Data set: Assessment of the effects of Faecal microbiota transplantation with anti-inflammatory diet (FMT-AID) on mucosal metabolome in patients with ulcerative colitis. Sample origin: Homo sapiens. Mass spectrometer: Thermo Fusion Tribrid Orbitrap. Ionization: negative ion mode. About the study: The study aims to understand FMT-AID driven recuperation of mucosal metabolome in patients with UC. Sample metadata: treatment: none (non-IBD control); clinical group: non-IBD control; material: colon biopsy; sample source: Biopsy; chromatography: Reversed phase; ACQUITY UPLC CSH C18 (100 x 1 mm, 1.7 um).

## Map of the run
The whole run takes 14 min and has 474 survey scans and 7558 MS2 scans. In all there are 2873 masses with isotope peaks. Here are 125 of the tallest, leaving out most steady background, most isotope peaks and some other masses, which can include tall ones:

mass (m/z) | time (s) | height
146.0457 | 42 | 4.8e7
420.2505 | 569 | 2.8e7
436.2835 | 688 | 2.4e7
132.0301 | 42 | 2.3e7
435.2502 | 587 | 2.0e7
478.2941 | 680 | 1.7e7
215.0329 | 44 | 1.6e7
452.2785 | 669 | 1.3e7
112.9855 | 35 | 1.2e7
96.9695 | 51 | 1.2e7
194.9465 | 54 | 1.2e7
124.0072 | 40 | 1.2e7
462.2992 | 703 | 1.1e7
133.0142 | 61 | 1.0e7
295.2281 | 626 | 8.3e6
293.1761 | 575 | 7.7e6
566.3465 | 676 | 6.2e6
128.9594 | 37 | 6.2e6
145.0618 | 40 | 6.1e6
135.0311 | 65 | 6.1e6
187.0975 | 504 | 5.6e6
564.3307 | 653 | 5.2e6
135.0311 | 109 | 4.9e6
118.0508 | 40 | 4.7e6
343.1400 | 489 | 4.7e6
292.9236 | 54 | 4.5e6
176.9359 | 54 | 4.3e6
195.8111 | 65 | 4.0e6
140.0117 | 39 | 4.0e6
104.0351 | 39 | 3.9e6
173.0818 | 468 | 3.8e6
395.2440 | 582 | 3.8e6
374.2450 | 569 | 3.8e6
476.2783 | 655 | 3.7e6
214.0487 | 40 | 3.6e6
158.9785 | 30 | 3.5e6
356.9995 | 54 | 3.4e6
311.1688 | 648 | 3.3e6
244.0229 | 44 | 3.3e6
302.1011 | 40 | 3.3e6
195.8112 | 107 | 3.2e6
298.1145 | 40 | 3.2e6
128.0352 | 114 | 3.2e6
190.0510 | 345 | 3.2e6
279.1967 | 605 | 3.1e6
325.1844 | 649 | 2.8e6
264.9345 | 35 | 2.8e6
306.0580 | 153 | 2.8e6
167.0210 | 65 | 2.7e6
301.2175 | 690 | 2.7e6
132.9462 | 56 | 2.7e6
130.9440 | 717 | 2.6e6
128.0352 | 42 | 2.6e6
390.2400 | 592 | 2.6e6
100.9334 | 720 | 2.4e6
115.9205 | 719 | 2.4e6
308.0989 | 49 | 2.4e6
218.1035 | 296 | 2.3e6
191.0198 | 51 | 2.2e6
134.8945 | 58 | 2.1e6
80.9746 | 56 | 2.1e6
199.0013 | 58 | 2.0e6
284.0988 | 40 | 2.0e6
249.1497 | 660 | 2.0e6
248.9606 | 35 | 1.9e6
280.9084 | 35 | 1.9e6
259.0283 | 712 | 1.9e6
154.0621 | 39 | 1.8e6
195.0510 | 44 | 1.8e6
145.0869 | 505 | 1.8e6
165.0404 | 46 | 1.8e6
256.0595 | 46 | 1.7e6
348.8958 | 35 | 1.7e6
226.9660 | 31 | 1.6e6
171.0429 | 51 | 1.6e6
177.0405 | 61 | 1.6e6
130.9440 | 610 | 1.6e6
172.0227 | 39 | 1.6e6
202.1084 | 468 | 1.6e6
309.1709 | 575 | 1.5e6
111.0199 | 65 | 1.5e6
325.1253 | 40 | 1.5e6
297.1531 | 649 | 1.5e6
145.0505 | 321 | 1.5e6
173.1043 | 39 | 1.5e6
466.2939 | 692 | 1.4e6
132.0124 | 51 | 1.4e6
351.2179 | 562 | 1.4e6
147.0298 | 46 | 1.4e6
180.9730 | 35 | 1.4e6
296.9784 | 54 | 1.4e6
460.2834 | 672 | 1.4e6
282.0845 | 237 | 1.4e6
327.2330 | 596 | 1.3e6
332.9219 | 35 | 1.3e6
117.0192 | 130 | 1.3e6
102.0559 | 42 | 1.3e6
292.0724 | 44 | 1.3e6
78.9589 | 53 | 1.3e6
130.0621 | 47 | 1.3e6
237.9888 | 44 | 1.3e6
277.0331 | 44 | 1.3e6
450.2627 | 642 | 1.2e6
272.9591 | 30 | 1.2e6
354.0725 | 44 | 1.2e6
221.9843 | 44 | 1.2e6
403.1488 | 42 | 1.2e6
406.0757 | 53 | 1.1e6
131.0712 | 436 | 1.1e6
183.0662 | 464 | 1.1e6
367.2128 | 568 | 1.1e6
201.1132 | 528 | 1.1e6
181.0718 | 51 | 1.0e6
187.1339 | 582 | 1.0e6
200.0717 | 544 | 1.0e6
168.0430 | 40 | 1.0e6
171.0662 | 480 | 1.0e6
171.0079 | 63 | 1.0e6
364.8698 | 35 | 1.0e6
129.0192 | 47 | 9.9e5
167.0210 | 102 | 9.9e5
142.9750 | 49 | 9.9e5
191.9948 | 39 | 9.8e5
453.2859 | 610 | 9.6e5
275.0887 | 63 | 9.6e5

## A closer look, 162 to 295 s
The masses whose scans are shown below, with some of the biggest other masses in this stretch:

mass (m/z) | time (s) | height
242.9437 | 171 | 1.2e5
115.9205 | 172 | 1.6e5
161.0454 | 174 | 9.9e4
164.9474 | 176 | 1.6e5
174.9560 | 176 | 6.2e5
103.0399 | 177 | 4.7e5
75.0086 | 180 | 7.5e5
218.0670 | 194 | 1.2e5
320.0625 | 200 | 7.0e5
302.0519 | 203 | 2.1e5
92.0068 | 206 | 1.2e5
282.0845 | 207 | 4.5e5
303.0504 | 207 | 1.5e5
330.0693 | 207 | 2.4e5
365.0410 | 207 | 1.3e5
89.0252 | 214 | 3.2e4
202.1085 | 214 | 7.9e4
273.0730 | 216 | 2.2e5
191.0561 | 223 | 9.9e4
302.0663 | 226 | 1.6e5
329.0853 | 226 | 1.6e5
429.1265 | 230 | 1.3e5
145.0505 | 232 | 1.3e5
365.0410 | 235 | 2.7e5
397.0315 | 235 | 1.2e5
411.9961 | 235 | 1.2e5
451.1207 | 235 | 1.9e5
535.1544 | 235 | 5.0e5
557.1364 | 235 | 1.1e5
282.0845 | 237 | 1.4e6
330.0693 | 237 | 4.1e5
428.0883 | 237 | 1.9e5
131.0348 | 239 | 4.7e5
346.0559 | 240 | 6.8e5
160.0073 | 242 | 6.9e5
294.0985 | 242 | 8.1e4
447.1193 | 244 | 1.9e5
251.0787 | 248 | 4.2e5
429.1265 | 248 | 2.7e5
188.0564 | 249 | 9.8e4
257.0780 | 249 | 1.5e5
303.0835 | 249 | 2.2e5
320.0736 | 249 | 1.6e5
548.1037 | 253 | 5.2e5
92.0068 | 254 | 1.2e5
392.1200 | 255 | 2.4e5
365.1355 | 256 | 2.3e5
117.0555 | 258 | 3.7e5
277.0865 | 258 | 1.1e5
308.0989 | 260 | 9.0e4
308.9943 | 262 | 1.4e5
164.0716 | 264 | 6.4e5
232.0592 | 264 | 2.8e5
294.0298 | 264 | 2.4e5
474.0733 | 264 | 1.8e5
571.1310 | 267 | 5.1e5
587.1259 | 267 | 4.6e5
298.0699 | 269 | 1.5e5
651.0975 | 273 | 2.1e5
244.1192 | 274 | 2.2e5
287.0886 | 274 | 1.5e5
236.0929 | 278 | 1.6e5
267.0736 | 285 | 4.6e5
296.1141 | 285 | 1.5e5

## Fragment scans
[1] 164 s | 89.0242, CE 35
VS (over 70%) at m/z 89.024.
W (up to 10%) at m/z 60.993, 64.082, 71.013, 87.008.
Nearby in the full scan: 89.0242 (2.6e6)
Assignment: Likely Lactic acid, CC(O)C(=O)O (C3H6O3, [M-H]-). Confidence 0.87.
Assigned peaks:
- 89.024: C3H5O3- precursor
- 71.013: C3H3O2-
- 60.993: CHO3-
Structure candidates for C3H6O3 [M-H]-, most likely first:
- Lactic acid, CC(O)C(=O)O, p=87%
- Dihydroxyacetone, O=C(CO)CO, p=6%
- none of these, p=7%

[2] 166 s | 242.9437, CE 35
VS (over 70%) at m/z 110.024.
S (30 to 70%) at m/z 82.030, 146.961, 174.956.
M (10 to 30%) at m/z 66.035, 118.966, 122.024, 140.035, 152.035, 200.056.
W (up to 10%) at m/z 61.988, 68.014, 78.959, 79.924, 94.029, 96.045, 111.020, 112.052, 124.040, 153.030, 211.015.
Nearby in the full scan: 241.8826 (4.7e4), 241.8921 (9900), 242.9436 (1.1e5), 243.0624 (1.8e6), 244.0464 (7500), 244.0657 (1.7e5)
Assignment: Reads as inorganic or metal-containing ion. This scan alone may not settle the call. Confidence 0.78. The spectrum may be mixed.

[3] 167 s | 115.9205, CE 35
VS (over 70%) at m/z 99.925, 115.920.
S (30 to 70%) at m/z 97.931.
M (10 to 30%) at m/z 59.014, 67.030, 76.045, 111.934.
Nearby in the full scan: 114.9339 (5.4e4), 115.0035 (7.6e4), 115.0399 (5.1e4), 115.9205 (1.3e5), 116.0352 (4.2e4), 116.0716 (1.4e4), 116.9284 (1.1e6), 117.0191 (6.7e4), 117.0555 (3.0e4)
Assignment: Reads as inorganic or metal-containing ion. This scan alone may not settle the call. Confidence 0.78.

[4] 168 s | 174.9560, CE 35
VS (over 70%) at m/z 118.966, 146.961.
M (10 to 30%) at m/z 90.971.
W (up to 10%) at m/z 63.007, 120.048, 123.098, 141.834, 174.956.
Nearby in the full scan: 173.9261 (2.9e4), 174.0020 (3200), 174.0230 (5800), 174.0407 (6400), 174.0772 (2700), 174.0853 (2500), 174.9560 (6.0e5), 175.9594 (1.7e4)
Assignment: Likely calcium adduct ion: CaC3H3O6-. Confidence 0.89.

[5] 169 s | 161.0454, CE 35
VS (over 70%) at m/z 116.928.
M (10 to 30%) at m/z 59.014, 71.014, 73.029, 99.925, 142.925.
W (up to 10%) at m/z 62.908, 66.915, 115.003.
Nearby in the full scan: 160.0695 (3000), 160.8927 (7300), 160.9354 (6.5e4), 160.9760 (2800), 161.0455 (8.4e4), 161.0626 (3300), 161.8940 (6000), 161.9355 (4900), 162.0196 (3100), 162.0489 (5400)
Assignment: Best ion formula, uncertain: C6H9O5-. Much of the strong signal is not assigned to this ion. The spectrum may be mixed.

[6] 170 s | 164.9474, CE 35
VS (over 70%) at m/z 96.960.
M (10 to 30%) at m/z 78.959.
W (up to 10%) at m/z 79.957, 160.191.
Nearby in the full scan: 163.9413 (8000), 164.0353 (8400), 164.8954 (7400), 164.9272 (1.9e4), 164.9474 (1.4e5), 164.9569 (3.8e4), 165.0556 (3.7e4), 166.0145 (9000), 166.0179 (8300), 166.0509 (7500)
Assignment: Reads as inorganic or metal-containing ion. Confidence 0.80.

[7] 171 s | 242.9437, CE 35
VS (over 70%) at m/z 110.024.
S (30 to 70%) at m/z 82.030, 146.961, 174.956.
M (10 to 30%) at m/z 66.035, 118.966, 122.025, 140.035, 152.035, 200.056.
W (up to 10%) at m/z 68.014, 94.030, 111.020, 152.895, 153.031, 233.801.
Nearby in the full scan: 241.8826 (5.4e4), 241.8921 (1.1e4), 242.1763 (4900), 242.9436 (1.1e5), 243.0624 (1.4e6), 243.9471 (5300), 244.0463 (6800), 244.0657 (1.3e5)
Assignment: Reads as inorganic or metal-containing ion. This scan alone may not settle the call. Confidence 0.78. The spectrum may be mixed.

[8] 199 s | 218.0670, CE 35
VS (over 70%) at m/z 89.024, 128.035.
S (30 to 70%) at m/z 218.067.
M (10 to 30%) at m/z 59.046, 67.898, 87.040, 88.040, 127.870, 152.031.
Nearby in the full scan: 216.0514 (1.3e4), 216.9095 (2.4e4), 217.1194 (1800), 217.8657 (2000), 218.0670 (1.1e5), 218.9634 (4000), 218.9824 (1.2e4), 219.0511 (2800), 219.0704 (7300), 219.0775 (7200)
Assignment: Ion formula C8H12NO6-; adduct and structure open. Confidence 1.00. Class: Carboxylic acids and derivatives.
Assigned peaks:
- 218.067: C8H12NO6- precursor
- 128.035: C5H6NO3-
- 89.024: C3H5O3-
- 88.040: C3H6NO2-

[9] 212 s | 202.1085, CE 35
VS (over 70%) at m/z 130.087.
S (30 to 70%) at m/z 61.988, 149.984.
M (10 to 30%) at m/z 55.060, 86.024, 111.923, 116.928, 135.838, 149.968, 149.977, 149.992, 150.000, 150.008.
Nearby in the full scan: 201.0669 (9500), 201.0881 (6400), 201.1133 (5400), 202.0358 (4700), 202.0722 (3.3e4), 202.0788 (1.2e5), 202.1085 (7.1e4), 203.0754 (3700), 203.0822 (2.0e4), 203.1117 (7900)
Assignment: Best ion formula, uncertain: C9H16NO4-. Much of the strong signal is not assigned to this ion. The spectrum may be mixed.

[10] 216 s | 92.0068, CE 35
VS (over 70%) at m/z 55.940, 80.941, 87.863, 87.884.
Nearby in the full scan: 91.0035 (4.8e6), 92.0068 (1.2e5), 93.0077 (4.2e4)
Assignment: Reads as inorganic or metal-containing ion. Confidence 0.65.

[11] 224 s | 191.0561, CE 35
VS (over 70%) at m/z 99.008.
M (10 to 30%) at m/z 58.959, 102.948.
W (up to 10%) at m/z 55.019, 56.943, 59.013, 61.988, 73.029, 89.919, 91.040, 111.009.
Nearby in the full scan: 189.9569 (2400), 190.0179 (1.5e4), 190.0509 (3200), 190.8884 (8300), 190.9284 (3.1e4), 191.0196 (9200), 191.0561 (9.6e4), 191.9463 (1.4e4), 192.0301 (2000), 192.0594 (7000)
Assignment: Ion formula C7H11O6-; adduct and structure open. Confidence 1.00.
Assigned peaks:
- 99.008: C4H3O3-
- 91.040: C3H7O3-
- 73.029: C3H5O2-
- 59.013: C2H3O2-
- 55.019: C3H3O-

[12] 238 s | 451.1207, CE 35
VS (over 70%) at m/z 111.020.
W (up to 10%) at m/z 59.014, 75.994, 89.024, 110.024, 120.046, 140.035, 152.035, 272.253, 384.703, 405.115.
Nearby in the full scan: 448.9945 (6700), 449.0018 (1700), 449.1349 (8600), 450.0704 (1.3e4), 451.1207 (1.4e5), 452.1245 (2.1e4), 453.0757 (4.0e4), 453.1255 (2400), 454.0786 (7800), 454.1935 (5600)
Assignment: Ion formula C16H23N2O13-; adduct and structure open. Confidence 0.99.
Assigned peaks:
- 405.115: C15H21N2O11-
- 111.020: C4H3N2O2-

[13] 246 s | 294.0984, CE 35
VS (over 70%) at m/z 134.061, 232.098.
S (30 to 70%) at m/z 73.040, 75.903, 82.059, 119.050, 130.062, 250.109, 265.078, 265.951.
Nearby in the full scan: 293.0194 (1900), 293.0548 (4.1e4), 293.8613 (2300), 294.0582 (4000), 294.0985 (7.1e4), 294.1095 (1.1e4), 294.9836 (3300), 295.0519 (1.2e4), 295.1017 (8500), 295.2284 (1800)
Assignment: Best ion formula, uncertain: C14H16NO6-. Confidence 0.74.
Assigned peaks:
- 250.109: C13H16NO4-
- 232.098: C13H14NO3-
- 134.061: C8H8NO-
- 119.050: C8H7O-

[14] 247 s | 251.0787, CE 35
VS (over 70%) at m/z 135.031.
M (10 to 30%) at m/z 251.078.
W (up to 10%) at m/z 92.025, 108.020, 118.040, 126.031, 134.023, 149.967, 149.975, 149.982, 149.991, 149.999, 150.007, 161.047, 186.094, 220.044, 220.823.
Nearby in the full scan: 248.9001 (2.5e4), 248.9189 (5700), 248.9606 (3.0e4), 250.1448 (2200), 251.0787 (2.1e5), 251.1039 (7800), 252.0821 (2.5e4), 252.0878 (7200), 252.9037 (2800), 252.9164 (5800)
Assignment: C10H12N4O4, seen as [M-H]-. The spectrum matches Deoxyinosine, [nH]1cnc2c(ncn2C2CC(O)C(CO)O2)c1=O (MSI level 2).
Assigned peaks:
- 251.078: C10H11N4O4- precursor
- 161.047: C7H5N4O-
- 135.031: C5H3N4O- (*n1cnc2c(=O)[nH]cnc21)
- 126.031: C4H4N3O2-
- 118.040: C6H4N3-
- 108.020: C4H2N3O-
- 92.025: C4H2N3-

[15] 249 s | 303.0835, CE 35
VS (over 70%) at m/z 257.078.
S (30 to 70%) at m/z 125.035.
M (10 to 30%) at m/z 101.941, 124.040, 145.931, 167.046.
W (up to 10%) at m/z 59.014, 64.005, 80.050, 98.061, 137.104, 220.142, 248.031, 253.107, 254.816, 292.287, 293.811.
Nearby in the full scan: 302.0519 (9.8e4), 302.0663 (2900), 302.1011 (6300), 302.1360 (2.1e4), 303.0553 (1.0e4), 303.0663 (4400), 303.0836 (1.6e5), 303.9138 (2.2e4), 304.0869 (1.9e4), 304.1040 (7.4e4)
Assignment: Ion formula C11H15N2O8-; adduct and structure open. Confidence 1.00.
Assigned peaks:
- 257.078: C10H13N2O6-
- 167.046: C7H7N2O3-
- 125.035: C5H5N2O2-
- 124.040: C6H6NO2-
- 98.061: C5H8NO-
- 80.050: C5H6N-
- 59.014: C2H3O2-

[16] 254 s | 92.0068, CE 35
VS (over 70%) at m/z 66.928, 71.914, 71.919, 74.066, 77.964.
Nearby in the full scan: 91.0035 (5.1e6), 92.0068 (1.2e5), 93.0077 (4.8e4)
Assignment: Reads as inorganic or metal-containing ion. Confidence 0.65.

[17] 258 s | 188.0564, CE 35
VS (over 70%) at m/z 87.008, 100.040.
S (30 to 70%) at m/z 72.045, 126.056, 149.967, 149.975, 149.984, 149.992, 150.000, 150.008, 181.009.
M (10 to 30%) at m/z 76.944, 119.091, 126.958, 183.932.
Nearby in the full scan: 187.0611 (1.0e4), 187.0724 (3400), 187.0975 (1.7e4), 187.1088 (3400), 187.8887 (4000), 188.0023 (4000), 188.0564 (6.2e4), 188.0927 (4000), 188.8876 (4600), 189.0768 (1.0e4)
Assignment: Best ion formula, uncertain: C7H10NO5-. Much of the strong signal is not assigned to this ion.

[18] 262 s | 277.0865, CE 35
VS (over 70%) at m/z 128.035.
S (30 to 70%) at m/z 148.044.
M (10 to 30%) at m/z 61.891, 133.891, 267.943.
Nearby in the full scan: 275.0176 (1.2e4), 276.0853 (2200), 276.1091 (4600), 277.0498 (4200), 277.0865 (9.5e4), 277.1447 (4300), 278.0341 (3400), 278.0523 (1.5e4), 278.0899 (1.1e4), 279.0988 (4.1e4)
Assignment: Best ion formula, uncertain: C10H17N2O5S-. Confidence 0.89.
Assigned peaks:
- 148.044: C5H10NO2S-
- 128.035: C5H6NO3-

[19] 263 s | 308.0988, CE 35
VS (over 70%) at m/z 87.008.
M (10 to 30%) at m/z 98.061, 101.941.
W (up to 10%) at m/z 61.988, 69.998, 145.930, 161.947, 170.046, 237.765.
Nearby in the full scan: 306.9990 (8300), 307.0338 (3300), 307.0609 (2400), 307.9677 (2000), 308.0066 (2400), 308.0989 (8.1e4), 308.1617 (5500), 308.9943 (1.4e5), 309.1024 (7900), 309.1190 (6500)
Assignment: C11H18NO9-; most likely C11H19NO9 as [M-H]-. No structure assigned. Confidence 0.98. Class: Organooxygen compounds.
Assigned peaks:
- 170.046: C7H8NO4-
- 98.061: C5H8NO-
- 87.008: C3H3O3-

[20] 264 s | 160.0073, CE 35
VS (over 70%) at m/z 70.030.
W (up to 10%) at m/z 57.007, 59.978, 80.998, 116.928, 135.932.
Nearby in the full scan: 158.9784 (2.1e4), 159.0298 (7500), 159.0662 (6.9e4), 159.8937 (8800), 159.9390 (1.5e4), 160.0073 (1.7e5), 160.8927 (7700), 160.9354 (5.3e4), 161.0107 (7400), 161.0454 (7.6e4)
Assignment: C5H6NO3S-; most likely C5H7NO3S as [M-H]-. No structure assigned. Confidence 0.78.
Assigned peaks:
- 70.030: C3H4NO-

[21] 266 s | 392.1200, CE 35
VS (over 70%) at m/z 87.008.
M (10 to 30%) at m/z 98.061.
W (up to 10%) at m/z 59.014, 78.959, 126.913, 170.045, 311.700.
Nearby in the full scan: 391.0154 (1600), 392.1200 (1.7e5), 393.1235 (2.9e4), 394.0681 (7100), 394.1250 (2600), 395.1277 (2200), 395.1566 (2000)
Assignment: C15H22NO11-; most likely C15H23NO11 as [M-H]-. No structure assigned. Confidence 0.92. Class: Organooxygen compounds.
Assigned peaks:
- 170.045: C7H8NO4-
- 98.061: C5H8NO-
- 87.008: C3H3O3-
Structure candidates for C15H23NO11 [M-H]-, most likely first:
- CC(=O)NC1C(O)CC(O)(C(=O)O)OC1C(O)C(COC(C)=O)OC(C)=O, p=18%
- CC(=O)NC1C(O)CC(O)(C(=O)O)OC1C(OC(C)=O)C(O)COC(C)=O, p=12%
- CC(=O)NC(C(O)CC(=O)C(=O)O)C(O)C(OC(C)=O)C(O)COC(C)=O, p=3%
- none of these, p=67%

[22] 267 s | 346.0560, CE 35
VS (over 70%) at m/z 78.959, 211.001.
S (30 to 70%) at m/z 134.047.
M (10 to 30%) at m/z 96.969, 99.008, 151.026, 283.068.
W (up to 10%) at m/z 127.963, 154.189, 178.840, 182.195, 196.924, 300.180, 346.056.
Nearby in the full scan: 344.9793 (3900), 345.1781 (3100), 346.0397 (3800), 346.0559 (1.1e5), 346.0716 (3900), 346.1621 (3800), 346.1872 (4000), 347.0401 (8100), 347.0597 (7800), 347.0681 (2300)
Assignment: Ion formula C10H13N5O7P-; adduct and structure open. Confidence 1.00.
Assigned peaks:
- 346.056: C10H13N5O7P- precursor
- 211.001: C5H8O7P-
- 151.026: C5H3N4O2-
- 134.047: C5H4N5-
- 99.008: C4H3O3-
- 96.969: H2O4P-
- 78.959: O3P-

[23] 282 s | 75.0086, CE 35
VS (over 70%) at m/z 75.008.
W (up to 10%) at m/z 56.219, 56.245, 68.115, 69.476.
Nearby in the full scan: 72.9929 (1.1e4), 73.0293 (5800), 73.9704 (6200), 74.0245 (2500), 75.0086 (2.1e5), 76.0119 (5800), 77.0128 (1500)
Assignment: Ion formula C2H3O3-; adduct and structure open. This scan alone may not settle the call.

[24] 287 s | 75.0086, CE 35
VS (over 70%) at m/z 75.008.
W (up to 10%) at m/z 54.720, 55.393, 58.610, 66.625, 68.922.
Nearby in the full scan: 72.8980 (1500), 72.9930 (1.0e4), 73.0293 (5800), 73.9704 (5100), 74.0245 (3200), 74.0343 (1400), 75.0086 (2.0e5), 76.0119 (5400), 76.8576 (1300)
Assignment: Ion formula C2H3O3-; adduct and structure open. This scan alone may not settle the call.

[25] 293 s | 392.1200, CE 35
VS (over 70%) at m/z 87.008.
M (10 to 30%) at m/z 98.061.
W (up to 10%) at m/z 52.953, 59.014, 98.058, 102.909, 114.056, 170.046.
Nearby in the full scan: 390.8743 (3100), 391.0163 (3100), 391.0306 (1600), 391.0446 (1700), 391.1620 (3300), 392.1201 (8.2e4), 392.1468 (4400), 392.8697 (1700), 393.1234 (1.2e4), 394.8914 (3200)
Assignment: C15H22NO11-; most likely C15H23NO11 as [M-H]-. No structure assigned. Confidence 0.90.
Assigned peaks:
- 170.046: C7H8NO4-
- 98.061: C5H8NO-
- 87.008: C3H3O3-
Structure candidates for C15H23NO11 [M-H]-, most likely first:
- CC(=O)NC1C(O)CC(O)(C(=O)O)OC1C(O)C(COC(C)=O)OC(C)=O, p=18%
- CC(=O)NC1C(O)CC(O)(C(=O)O)OC1C(OC(C)=O)C(O)COC(C)=O, p=12%
- CC(=O)NC(C(O)CC(=O)C(=O)O)C(O)C(OC(C)=O)C(O)COC(C)=O, p=3%
- none of these, p=67%

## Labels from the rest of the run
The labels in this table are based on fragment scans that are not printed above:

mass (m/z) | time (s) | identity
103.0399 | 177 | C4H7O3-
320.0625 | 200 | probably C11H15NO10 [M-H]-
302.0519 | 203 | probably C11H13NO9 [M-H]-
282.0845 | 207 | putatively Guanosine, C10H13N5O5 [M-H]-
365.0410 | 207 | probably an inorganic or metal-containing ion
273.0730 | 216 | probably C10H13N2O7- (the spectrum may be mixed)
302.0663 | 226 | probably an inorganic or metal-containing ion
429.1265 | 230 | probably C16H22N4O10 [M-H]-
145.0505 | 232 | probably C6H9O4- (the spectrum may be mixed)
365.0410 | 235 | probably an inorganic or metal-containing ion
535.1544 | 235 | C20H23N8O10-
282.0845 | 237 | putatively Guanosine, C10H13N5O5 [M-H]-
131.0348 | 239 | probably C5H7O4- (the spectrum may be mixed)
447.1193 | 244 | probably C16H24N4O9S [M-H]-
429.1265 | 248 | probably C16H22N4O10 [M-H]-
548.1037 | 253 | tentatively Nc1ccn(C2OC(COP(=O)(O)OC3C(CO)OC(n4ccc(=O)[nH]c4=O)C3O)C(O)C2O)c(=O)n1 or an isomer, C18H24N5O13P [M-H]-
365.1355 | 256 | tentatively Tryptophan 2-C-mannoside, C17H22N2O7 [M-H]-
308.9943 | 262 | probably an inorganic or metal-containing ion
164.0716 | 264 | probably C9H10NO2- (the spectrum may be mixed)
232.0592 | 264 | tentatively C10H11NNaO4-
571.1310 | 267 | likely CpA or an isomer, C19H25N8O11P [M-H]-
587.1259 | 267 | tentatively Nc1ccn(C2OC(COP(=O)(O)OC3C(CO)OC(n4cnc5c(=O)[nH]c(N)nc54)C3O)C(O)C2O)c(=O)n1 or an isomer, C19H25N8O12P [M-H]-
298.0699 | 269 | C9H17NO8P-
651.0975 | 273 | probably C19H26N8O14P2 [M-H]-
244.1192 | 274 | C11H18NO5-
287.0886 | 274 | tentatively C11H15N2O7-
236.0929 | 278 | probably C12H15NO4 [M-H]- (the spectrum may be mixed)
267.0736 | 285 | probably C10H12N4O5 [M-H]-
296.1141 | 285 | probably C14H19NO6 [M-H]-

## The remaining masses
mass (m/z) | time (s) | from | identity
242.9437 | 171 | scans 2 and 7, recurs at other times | probably an inorganic or metal-containing ion (perhaps background, or a peak's tail)
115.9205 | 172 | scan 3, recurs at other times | probably an inorganic or metal-containing ion (perhaps background, or a peak's tail)
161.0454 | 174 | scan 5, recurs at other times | tentatively C6H9O5- (the spectrum may be mixed) (perhaps background, or a peak's tail)
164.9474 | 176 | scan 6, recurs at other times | probably an inorganic or metal-containing ion (perhaps background, or a peak's tail)
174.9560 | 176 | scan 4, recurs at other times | probably a calcium adduct ion (perhaps background, or a peak's tail)
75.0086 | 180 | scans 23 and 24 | probably C2H3O3-
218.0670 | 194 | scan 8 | C8H12NO6-
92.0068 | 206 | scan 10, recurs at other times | probably an inorganic or metal-containing ion (perhaps background, or a peak's tail)
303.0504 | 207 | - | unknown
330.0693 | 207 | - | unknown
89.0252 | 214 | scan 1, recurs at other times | likely Lactic acid, C3H6O3 [M-H]- (perhaps background, or a peak's tail)
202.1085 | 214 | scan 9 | tentatively C9H16NO4- (the spectrum may be mixed)
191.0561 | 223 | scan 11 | C7H11O6-
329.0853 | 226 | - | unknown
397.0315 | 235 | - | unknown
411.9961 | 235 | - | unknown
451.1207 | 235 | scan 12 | C16H23N2O13-
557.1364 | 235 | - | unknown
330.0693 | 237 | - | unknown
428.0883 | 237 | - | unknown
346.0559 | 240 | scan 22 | C10H13N5O7P-
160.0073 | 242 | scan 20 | probably C5H7NO3S [M-H]-
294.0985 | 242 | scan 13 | tentatively C14H16NO6-
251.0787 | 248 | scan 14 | putatively Deoxyinosine, C10H12N4O4 [M-H]-
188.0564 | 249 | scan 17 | tentatively C7H10NO5- (the spectrum may be mixed)
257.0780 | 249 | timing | probably [M-H]- of the molecule that gives 303.0835 (C10H14N2O6)
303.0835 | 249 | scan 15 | C11H15N2O8-, which with 257.0780 and 320.0736 fits [M+HCOO]- of C10H14N2O6
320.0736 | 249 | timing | probably [M+NO3]- of the molecule that gives 303.0835 (C10H14N2O6)
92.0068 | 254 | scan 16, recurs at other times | probably an inorganic or metal-containing ion (perhaps background, or a peak's tail)
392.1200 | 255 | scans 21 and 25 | probably C15H23NO11 [M-H]-
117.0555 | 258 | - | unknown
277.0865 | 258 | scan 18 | tentatively C10H17N2O5S-
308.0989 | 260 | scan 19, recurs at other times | probably C11H19NO9 [M-H]- (perhaps background, or a peak's tail)
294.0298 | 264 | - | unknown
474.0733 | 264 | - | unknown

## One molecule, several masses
- At 249 s, 3 masses probably come from one molecule, C10H14N2O6: 303.0835 [M+HCOO]-, 257.0780 [M-H]- and 320.0736 [M+NO3]-.